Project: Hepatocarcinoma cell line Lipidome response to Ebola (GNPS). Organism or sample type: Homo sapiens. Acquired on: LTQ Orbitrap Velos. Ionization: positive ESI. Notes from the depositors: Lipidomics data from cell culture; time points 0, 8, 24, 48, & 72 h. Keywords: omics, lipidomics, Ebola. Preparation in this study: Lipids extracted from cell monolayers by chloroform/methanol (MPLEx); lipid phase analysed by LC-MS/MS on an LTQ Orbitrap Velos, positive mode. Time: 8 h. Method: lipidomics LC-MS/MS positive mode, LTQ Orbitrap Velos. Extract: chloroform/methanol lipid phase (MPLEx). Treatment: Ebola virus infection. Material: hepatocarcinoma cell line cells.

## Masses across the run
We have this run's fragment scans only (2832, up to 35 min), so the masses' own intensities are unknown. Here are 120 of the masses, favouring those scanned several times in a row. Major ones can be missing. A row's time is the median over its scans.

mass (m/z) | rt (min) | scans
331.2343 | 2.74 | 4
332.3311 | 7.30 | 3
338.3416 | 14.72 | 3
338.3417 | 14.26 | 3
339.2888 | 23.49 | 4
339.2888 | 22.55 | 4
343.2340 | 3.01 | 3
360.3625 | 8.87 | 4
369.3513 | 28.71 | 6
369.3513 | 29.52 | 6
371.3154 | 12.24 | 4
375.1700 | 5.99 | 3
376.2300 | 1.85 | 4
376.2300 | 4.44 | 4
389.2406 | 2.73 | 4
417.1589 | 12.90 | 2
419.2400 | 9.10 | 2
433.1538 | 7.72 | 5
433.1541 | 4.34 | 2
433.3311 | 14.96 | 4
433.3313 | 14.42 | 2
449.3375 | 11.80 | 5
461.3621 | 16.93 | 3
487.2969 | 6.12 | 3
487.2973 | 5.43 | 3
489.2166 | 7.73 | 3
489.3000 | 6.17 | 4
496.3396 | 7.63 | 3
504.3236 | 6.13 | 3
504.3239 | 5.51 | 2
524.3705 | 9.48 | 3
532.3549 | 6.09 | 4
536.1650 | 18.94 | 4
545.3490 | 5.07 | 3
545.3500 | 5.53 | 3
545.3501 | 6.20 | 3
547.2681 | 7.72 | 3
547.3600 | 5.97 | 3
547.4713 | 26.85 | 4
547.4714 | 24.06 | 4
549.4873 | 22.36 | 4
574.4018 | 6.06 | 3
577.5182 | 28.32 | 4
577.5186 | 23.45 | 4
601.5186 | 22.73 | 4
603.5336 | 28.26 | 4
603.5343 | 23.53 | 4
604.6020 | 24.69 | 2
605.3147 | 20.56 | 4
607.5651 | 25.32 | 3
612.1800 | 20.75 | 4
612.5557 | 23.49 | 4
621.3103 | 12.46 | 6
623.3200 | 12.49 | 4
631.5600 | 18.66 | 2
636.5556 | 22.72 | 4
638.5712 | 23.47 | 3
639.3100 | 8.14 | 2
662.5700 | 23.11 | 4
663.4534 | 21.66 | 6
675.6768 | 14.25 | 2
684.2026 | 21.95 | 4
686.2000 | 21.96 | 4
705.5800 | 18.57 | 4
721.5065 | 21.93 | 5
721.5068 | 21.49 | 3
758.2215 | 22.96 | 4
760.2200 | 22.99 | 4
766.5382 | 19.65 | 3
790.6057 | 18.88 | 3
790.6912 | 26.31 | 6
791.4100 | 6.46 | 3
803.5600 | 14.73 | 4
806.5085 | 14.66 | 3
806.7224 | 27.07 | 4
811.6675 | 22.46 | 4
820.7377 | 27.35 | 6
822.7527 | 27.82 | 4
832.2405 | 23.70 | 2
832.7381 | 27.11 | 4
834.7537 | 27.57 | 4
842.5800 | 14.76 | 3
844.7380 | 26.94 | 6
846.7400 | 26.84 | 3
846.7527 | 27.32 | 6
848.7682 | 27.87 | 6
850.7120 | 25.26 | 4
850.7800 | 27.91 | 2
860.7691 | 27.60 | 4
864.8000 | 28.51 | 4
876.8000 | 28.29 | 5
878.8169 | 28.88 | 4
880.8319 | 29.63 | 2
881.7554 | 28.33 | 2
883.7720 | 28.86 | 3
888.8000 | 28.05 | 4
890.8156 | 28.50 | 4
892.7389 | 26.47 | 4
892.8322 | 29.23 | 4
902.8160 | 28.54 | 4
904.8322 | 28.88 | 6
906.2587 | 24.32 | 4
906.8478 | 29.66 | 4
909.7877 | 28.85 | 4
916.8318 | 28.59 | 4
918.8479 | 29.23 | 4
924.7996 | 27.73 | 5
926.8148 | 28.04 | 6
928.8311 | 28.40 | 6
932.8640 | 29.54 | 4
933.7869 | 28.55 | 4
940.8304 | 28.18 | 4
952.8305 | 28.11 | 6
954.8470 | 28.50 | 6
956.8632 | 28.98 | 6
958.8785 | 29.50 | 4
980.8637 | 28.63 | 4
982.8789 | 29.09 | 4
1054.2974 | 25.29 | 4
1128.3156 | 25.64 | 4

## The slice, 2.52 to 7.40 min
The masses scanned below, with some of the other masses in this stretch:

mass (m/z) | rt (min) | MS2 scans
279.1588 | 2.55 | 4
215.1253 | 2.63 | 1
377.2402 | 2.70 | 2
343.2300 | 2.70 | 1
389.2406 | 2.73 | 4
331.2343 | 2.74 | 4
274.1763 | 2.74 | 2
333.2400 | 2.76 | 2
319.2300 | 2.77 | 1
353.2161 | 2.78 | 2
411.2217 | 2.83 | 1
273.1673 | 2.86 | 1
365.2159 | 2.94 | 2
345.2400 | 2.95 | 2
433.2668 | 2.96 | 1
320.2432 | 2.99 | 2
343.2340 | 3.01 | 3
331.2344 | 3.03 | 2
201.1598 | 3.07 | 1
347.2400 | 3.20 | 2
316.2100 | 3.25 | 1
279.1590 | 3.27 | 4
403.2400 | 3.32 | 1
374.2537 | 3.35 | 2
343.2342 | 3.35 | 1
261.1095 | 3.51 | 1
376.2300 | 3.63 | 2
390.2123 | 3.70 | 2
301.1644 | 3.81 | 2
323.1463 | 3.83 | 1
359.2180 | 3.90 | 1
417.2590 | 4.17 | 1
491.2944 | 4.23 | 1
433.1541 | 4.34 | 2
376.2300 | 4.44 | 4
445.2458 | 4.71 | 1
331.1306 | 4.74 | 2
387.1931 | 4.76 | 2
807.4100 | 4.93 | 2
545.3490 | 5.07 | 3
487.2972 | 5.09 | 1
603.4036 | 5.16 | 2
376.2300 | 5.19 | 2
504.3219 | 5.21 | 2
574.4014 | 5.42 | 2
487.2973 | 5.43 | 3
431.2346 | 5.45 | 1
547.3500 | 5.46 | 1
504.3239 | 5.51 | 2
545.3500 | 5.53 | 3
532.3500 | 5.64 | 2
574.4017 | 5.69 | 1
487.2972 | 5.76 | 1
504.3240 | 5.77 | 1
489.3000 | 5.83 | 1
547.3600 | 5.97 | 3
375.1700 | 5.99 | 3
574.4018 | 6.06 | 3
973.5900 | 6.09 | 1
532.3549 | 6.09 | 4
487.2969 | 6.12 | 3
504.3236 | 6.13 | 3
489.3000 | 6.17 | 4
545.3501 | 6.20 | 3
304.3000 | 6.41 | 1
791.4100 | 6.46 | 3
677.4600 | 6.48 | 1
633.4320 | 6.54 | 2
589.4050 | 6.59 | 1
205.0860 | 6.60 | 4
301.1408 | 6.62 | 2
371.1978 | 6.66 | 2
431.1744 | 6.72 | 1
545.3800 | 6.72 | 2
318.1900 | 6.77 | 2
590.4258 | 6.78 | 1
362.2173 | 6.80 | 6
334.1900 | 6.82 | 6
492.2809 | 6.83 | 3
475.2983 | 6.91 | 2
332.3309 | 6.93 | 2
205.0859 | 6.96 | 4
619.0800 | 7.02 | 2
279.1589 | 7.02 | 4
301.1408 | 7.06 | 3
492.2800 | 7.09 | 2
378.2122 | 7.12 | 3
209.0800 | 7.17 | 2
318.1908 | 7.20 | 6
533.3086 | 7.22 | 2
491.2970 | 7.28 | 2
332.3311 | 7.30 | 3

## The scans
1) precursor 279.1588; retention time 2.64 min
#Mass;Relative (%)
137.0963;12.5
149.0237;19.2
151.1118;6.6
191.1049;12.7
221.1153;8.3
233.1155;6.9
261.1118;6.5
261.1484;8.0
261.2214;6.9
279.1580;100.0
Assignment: Ion formula C16H23O4+; adduct and structure open. Estimated probability 0.99.
Assigned peaks:
279.1580: C16H23O4+ precursor
261.1484: C16H21O3+ (H2O lost)
151.1118: C10H15O+ (C6H8O3 lost)
149.0237: C8H5O3+ (C8H18O lost)
137.0963: C9H13O+ (C7H10O3 lost)

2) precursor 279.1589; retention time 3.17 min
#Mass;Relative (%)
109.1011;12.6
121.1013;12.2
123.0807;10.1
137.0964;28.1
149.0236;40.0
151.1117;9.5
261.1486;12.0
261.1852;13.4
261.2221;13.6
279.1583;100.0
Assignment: C16H23O4+; most likely C16H22O4 as [M+H]+. No structure assigned. Estimated probability 0.93.
Assigned peaks:
279.1583: C16H23O4+ precursor
261.1486: C16H21O3+ (H2O lost)
151.1117: C10H15O+ (C6H8O3 lost)
149.0236: C8H5O3+ (C8H18O lost)
137.0964: C9H13O+ (C7H10O3 lost)
123.0807: C8H11O+ (C8H12O3 lost)
121.1013: C9H13+ (C7H10O4 lost)
109.1011: C8H13+ (C8H10O4 lost)
Ranked candidates for C16H22O4 [M+H]+:
Dibutyl phthalate, CCCCOC(=O)c1ccccc1C(=O)OCCCC: 0.14
not listed: 0.86

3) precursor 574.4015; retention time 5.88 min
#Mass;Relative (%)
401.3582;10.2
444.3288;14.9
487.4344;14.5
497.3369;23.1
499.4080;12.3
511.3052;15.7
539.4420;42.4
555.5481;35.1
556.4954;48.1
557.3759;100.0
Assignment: Neutral losses: NH3 to 557.3759. No confident formula. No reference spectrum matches.

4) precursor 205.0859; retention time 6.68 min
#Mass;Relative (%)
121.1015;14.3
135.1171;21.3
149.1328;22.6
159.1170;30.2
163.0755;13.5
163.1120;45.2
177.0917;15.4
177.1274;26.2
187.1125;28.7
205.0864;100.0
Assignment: Tentative composition C12H13O3+. A better scan would help confirm this.

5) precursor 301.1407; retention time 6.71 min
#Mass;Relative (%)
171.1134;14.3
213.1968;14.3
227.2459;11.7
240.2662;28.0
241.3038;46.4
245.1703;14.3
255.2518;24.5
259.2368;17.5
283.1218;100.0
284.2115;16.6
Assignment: Tentative composition C16H22NaO4+. A better scan would help confirm this. Much of the strong signal is not assigned to this ion.

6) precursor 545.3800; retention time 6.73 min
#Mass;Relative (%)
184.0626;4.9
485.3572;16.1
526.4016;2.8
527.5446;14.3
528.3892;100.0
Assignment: Tentative composition C28H53N2O8+. A better scan would help confirm this. Much of the strong signal is not assigned to this ion.

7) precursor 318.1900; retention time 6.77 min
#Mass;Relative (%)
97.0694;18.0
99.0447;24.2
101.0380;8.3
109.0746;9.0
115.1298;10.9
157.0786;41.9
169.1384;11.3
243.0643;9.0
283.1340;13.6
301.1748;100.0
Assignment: Ion formula C15H28NO6+; adduct and structure open. A better scan would help confirm this. Much of the strong signal is not assigned to this ion.

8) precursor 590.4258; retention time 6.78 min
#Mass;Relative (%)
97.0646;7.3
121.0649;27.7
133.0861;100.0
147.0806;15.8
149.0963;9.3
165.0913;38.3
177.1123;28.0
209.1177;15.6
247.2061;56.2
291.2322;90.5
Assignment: [M+NH4]+ of C31H56O9; a weak lead is CCCCCCCCCc1ccc(OCCOCCOCCOCCOCCOCCOCCOCCO)cc1 or something close to it. Estimated probability 0.52.
Assigned peaks:
291.2322: C19H31O2+
247.2061: C17H27O+
209.1177: C12H17O3+
165.0913: C10H13O2+
149.0963: C10H13O+
147.0806: C10H11O+
121.0649: C8H9O+
97.0646: C6H9O+
Ranked candidates for C31H56O9 [M+NH4]+:
CCCCCCCCCc1ccc(OCCOCCOCCOCCOCCOCCOCCOCCO)cc1: 0.32
CCCCCCC(C)(C)c1ccc(OCCOCCOCCOCCOCCOCCOCCOCCO)cc1: 0.06
CCC(C)CCC(CC)c1ccc(OCCOCCOCCOCCOCCOCCOCCOCCO)cc1: 0.04
CCCCC(CCCC)c1ccc(OCCOCCOCCOCCOCCOCCOCCOCCO)cc1: 0.04
CCCCCC(C)(CC)c1ccc(OCCOCCOCCOCCOCCOCCOCCOCCO)cc1: 0.03
not listed: 0.51

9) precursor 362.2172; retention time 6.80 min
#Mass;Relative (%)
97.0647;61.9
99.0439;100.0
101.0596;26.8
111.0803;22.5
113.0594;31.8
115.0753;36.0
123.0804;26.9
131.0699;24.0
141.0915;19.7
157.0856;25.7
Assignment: C17H32NO7+; most likely C17H28O7 as [M+NH4]+. No structure assigned. Estimated probability 0.78.
Assigned peaks:
157.0856: C8H13O3+
141.0915: C8H13O2+
131.0699: C6H11O3+
123.0804: C8H11O+
115.0753: C6H11O2+
113.0594: C6H9O2+
111.0803: C7H11O+
101.0596: C5H9O2+
99.0439: C5H7O2+
97.0647: C6H9O+

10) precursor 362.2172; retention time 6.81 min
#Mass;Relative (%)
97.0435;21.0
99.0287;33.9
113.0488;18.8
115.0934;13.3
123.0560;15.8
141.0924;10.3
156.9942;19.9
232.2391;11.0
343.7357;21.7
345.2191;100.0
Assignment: Ion formula C17H32NO7+; adduct and structure open. A better scan would help confirm this. Much of the strong signal is not assigned to this ion.

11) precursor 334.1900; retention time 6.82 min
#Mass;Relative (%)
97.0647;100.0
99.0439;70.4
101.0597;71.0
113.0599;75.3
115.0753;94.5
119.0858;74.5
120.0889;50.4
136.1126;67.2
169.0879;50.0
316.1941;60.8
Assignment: By mass alone: 136.1126 C9H14N+, 119.0858 C9H11+, 115.0753 C6H11O2+, 113.0599 C6H9O2+, 101.0597 C5H9O2+, 99.0439 C5H7O2+, 97.0647 C6H9O+. No confident formula. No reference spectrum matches.

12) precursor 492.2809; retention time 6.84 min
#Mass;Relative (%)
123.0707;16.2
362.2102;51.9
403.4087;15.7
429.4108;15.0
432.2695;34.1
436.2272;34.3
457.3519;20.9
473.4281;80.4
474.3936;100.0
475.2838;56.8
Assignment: Ion formula C23H42NO10+; adduct and structure open. A better scan would help confirm this. Much of the strong signal is not assigned to this ion.

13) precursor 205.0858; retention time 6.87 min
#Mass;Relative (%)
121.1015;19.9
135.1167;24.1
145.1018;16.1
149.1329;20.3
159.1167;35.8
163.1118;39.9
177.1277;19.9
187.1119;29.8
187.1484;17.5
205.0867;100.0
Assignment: Tentative composition C12H13O3+. A better scan would help confirm this.

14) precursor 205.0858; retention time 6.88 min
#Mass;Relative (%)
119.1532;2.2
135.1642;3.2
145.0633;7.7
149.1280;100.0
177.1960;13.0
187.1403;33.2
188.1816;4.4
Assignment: Tentative composition C12H13O3+. A better scan would help confirm this. Much of the strong signal is not assigned to this ion.

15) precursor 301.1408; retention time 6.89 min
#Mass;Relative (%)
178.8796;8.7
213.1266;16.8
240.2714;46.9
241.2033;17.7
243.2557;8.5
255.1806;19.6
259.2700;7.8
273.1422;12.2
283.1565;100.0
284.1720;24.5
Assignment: Tentative composition C16H22NaO4+. Much of the strong signal is not assigned to this ion.

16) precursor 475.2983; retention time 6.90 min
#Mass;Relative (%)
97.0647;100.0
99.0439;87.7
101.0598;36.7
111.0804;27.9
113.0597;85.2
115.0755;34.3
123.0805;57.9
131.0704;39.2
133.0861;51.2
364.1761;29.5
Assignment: Ranked ion formulas (unconfirmed): C27H43N2O3S+, score 0.55. If right, neutral C27H42N2O3S, [M+H]+. If C27H43N2O3S+: fragments: 131.0704 C6H11O3+, 123.0805 C8H11O+, 115.0755 C6H11O2+, 113.0597 C6H9O2+, 111.0804 C7H11O+, 101.0598 C5H9O2+, 99.0439 C5H7O2+, 97.0647 C6H9O+. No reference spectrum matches.

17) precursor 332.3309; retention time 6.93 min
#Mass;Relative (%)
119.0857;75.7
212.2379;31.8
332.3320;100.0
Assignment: [M]+ of C23H42N; probably dodecyl-[(4-ethylphenyl)methyl]-dimethylazanium, CCCCCCCCCCCC[N+](C)(C)Cc1ccc(CC)cc1 or a near isomer. Estimated probability 0.72. Class: Benzene and substituted derivatives.
Assigned peaks:
332.3320: C23H42N+ precursor
212.2379: C14H30N+ (C9H12 lost)
119.0857: C9H11+

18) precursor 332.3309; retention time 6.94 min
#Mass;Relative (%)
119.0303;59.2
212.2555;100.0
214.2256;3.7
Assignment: Tentative composition C23H42N+. Much of the strong signal is not assigned to this ion.

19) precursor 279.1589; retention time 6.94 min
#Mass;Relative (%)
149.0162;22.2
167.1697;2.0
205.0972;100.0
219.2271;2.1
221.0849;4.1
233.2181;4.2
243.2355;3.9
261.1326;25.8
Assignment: Ion formula C16H23O4+; adduct and structure open. A better scan would help confirm this. Much of the strong signal is not assigned to this ion.

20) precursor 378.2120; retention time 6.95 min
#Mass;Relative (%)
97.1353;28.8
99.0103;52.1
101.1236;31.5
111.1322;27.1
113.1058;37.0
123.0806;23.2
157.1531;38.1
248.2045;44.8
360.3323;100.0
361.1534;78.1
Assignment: Tentative composition C17H32NO8+. A better scan would help confirm this. Much of the strong signal is not assigned to this ion.

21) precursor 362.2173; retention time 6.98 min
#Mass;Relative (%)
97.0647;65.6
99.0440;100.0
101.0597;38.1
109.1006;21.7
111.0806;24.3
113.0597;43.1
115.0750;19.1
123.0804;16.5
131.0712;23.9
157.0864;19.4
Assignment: C17H32NO7+; most likely C17H28O7 as [M+NH4]+. No structure assigned. Estimated probability 0.79.
Assigned peaks:
157.0864: C8H13O3+
131.0712: C6H11O3+
123.0804: C8H11O+
115.0750: C6H11O2+
113.0597: C6H9O2+
111.0806: C7H11O+
109.1006: C8H13+
101.0597: C5H9O2+
99.0440: C5H7O2+
97.0647: C6H9O+

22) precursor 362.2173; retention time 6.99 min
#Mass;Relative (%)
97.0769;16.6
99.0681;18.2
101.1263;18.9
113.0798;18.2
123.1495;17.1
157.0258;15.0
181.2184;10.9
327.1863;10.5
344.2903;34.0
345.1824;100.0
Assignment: Ion formula C17H32NO7+; adduct and structure open. A better scan would help confirm this. Much of the strong signal is not assigned to this ion.

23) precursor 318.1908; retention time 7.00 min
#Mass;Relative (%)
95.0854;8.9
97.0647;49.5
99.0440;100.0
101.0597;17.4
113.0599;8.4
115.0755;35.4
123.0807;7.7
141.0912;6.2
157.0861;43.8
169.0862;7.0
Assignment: C15H28NO6+; most likely C15H24O6 as [M+NH4]+. No structure assigned. Estimated probability 0.88.
Assigned peaks:
169.0862: C9H13O3+ (C6H15NO3 lost)
157.0861: C8H13O3+ (C7H15NO3 lost)
141.0912: C8H13O2+ (C7H15NO4 lost)
123.0807: C8H11O+ (C7H17NO5 lost)
115.0755: C6H11O2+
113.0599: C6H9O2+
101.0597: C5H9O2+
99.0440: C5H7O2+
97.0647: C6H9O+
95.0854: C7H11+
Ranked candidates for C15H24O6 [M+NH4]+:
CC=COC1C(C2COC(C)(C)O2)OC2OC(C)(C)OC21: 0.11
not listed: 0.89

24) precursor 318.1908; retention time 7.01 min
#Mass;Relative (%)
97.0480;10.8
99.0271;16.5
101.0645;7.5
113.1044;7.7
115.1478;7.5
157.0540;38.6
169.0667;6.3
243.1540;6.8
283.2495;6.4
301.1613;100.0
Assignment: Ion formula C15H28NO6+; adduct and structure open. A better scan would help confirm this.

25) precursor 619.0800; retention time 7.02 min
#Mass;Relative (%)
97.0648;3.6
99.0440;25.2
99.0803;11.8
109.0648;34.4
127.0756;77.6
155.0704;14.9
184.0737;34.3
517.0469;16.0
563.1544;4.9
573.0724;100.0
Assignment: By mass alone: 155.0704 C8H11O3+, 127.0756 C7H11O2+, 109.0648 C7H9O+, 99.0803 C6H11O+, 99.0440 C5H7O2+. No confident formula. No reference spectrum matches.

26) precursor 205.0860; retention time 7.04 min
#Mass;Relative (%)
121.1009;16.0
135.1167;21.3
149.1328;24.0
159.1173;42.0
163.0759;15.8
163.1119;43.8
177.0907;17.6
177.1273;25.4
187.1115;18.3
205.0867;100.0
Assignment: Tentative composition C12H13O3+. A better scan would help confirm this.

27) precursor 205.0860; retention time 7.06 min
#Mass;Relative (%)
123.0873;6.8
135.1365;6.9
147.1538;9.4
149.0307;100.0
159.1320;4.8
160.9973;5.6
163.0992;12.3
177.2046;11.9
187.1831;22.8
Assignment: Ion formula C12H13O3+; adduct and structure open. May be an in-source fragment. Much of the strong signal is not assigned to this ion.

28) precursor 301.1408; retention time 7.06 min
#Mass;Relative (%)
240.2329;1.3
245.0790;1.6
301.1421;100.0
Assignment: C16H22NaO4+; most likely C16H22O4 as [M+Na]+. No structure assigned. A better scan would help confirm this. Estimated probability 0.72.
Assigned peaks:
301.1421: C16H22NaO4+ precursor
245.0790: C12H14NaO4+ (C4H8 lost)
Ranked candidates for C16H22O4 [M+Na]+:
Dibutyl phthalate, CCCCOC(=O)c1ccccc1C(=O)OCCCC: 0.26
not listed: 0.74

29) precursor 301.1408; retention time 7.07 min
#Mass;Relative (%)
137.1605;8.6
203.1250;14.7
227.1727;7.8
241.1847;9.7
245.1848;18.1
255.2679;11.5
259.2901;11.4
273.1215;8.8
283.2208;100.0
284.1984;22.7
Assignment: Ion formula C16H22NaO4+; adduct and structure open. Another ion of the same compound would help confirm this. Much of the strong signal is not assigned to this ion.

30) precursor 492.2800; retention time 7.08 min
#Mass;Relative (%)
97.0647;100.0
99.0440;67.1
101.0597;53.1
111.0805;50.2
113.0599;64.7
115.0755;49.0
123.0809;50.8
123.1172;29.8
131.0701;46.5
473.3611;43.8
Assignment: Tentative composition C23H42NO10+. Estimated probability 0.59.
Assigned peaks:
131.0701: C6H11O3+
123.1172: C9H15+
123.0809: C8H11O+
115.0755: C6H11O2+
113.0599: C6H9O2+
111.0805: C7H11O+
101.0597: C5H9O2+
99.0440: C5H7O2+
97.0647: C6H9O+

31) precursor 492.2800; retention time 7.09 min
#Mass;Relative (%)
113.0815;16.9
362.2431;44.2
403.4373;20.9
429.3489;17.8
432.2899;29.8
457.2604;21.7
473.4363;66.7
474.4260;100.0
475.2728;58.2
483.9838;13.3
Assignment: Ion formula C23H42NO10+; adduct and structure open. A better scan would help confirm this. Much of the strong signal is not assigned to this ion.

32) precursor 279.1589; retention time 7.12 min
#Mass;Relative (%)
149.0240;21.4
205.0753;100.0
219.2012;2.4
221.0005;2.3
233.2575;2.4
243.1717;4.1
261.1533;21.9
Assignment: Tentative composition C16H23O4+. Much of the strong signal is not assigned to this ion.

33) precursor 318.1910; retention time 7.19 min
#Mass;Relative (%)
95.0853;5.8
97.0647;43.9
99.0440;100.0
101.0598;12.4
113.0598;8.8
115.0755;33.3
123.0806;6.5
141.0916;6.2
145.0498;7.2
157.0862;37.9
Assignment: C15H28NO6+; most likely C15H24O6 as [M+NH4]+. No structure assigned. Estimated probability 0.87.
Assigned peaks:
157.0862: C8H13O3+ (C7H15NO3 lost)
145.0498: C6H9O4+ (C9H19NO2 lost)
141.0916: C8H13O2+ (C7H15NO4 lost)
123.0806: C8H11O+ (C7H17NO5 lost)
115.0755: C6H11O2+
113.0598: C6H9O2+
101.0598: C5H9O2+
99.0440: C5H7O2+
97.0647: C6H9O+
95.0853: C7H11+
Ranked candidates for C15H24O6 [M+NH4]+:
CC=COC1C(C2COC(C)(C)O2)OC2OC(C)(C)OC21: 0.11
not listed: 0.89

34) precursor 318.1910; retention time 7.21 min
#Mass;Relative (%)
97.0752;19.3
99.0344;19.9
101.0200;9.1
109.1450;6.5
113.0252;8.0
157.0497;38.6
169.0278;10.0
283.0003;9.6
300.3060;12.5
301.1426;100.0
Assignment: Ion formula C15H28NO6+; adduct and structure open. A better scan would help confirm this. Much of the strong signal is not assigned to this ion.

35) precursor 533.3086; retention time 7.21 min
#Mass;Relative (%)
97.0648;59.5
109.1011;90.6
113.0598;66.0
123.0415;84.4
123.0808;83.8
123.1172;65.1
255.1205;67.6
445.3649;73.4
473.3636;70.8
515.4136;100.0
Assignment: Tentative composition C28H46NaO8+. A better scan would help confirm this. Estimated probability 0.76.
Assigned peaks:
255.1205: C11H20NaO5+
123.1172: C9H15+
123.0808: C8H11O+
123.0415: C5H8NaO2+
113.0598: C6H9O2+
109.1011: C8H13+
97.0648: C6H9O+

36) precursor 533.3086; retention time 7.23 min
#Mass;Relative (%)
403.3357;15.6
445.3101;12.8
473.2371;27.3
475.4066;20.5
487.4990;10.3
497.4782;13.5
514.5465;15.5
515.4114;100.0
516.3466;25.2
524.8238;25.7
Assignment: Tentative composition C28H46NaO8+. A better scan would help confirm this. Much of the strong signal is not assigned to this ion.

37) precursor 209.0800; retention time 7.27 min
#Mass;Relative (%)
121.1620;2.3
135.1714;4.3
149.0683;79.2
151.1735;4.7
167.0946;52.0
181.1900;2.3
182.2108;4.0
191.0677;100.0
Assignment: Tentative composition C11H13O4+. A better scan would help confirm this. Much of the strong signal is not assigned to this ion.

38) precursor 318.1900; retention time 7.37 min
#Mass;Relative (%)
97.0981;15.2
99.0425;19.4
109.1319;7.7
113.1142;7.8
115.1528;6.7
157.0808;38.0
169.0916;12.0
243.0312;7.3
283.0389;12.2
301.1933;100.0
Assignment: Ion formula C15H28NO6+; adduct and structure open. A better scan would help confirm this. Much of the strong signal is not assigned to this ion.

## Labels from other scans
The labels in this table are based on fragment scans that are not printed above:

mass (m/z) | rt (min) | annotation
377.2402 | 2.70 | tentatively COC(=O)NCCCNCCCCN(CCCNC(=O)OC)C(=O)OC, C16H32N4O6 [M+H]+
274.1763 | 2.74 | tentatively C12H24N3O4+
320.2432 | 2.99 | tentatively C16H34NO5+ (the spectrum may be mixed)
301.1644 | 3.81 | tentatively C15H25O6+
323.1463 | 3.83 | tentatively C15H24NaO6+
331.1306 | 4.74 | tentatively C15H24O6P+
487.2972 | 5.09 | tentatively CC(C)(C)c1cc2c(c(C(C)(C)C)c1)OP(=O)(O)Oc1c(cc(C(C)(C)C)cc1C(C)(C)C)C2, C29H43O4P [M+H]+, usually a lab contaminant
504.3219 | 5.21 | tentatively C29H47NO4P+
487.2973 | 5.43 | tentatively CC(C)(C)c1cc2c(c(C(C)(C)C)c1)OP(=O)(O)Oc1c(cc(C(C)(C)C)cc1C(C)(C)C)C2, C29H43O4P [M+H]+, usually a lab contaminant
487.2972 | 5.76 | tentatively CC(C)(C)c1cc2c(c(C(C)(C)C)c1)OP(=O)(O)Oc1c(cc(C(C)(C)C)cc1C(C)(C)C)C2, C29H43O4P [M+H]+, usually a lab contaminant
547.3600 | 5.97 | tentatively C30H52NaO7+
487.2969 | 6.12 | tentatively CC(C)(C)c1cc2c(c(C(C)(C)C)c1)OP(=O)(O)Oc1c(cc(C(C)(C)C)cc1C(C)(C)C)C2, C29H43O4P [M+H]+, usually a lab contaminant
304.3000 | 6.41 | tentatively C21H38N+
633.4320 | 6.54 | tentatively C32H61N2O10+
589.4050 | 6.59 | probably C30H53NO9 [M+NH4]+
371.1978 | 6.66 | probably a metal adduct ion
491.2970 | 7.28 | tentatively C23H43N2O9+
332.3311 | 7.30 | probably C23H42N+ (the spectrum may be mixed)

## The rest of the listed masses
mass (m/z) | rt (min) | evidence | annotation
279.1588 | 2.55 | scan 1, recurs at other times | C16H23O4+ (perhaps background, or a peak's tail)
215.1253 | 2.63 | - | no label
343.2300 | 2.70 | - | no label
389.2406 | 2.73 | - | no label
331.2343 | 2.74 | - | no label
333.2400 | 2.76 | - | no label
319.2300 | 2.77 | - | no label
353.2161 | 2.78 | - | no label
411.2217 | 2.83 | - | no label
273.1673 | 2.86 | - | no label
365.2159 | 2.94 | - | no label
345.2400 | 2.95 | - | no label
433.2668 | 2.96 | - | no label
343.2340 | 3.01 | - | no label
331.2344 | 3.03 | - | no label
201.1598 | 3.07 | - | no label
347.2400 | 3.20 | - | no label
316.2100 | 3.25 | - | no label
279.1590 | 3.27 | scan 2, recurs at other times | probably C16H22O4 [M+H]+ (perhaps background, or a peak's tail)
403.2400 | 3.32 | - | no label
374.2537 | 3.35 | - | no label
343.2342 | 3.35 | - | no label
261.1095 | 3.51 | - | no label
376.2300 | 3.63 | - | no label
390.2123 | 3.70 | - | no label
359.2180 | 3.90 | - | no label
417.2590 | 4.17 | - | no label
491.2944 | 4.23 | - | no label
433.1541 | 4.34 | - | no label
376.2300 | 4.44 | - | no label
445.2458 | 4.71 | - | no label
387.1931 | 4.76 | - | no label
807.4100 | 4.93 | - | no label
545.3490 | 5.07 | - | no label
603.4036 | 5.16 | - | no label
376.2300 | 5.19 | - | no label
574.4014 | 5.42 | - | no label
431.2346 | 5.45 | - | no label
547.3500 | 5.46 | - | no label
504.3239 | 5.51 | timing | probably [M+NH4]+ of the molecule that gives 487.2973 (C29H43O4P), usually a lab contaminant
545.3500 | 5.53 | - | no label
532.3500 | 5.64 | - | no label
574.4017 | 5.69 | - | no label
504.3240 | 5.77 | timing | probably [M+NH4]+ of the molecule that gives 487.2972 (C29H43O4P), usually a lab contaminant
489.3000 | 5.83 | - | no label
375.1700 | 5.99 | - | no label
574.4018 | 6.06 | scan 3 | no label
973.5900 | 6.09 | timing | probably [2M+H]+ of the molecule that gives 487.2969 (C29H43O4P), usually a lab contaminant
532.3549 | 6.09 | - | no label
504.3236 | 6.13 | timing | probably [M+NH4]+ of the molecule that gives 487.2969 (C29H43O4P), usually a lab contaminant
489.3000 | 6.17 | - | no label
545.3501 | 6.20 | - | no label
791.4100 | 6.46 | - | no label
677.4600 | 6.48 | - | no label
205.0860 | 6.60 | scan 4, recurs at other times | tentatively C12H13O3+ (perhaps background, or a peak's tail)
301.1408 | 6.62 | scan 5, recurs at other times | tentatively C16H22NaO4+ (the spectrum may be mixed) (perhaps background, or a peak's tail)
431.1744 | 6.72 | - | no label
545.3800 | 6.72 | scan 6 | tentatively C28H53N2O8+ (the spectrum may be mixed)
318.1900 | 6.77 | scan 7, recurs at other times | probably C15H28NO6+ (the spectrum may be mixed) (perhaps background, or a peak's tail)
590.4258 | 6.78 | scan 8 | tentatively CCCCCCCCCc1ccc(OCCOCCOCCOCCOCCOCCOCCOCCO)cc1 or an isomer, C31H56O9 [M+NH4]+, usually a lab contaminant
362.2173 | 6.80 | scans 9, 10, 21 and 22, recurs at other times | probably C17H28O7 [M+NH4]+ (perhaps background, or a peak's tail)
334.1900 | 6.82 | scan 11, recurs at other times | no label (perhaps background, or a peak's tail)
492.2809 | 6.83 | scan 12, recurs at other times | probably C23H42NO10+ (the spectrum may be mixed) (perhaps background, or a peak's tail)
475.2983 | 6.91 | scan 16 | no label
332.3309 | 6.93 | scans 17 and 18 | likely dodecyl-[(4-ethylphenyl)methyl]-dimethylazanium or an isomer, C23H42N [M]+, usually a lab contaminant
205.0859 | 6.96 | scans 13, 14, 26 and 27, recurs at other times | tentatively C12H13O3+ (perhaps background, or a peak's tail)
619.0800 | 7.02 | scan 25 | no label
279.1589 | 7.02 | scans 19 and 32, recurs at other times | probably C16H23O4+ (the spectrum may be mixed) (perhaps background, or a peak's tail)
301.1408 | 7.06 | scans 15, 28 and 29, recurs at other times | probably C16H22O4 [M+Na]+ (perhaps background, or a peak's tail)
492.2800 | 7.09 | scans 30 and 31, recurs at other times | tentatively C23H42NO10+ (perhaps background, or a peak's tail)
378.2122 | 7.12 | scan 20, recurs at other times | tentatively C17H32NO8+ (the spectrum may be mixed) (perhaps background, or a peak's tail)
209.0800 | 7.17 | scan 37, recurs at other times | tentatively C11H13O4+ (the spectrum may be mixed) (perhaps background, or a peak's tail)
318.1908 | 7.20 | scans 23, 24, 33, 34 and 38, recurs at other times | probably C15H24O6 [M+NH4]+ (perhaps background, or a peak's tail)
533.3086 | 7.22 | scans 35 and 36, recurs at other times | tentatively C28H46NaO8+ (perhaps background, or a peak's tail)

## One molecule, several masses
- At 5.43 min, 2 masses probably come from one molecule, tentatively CC(C)(C)c1cc2c(c(C(C)(C)C)c1)OP(=O)(O)Oc1c(cc(C(C)(C)C)cc1C(C)(C)C)C2 (C29H43O4P), usually a lab contaminant: 487.2973 [M+H]+ and 504.3239 [M+NH4]+.
- At 5.76 min, 2 masses probably come from one molecule, tentatively CC(C)(C)c1cc2c(c(C(C)(C)C)c1)OP(=O)(O)Oc1c(cc(C(C)(C)C)cc1C(C)(C)C)C2 (C29H43O4P), usually a lab contaminant: 487.2972 [M+H]+ and 504.3240 [M+NH4]+.
- At 6.12 min, 3 masses probably come from one molecule, tentatively CC(C)(C)c1cc2c(c(C(C)(C)C)c1)OP(=O)(O)Oc1c(cc(C(C)(C)C)cc1C(C)(C)C)C2 (C29H43O4P), usually a lab contaminant: 487.2969 [M+H]+, 504.3236 [M+NH4]+ and 973.5900 [2M+H]+.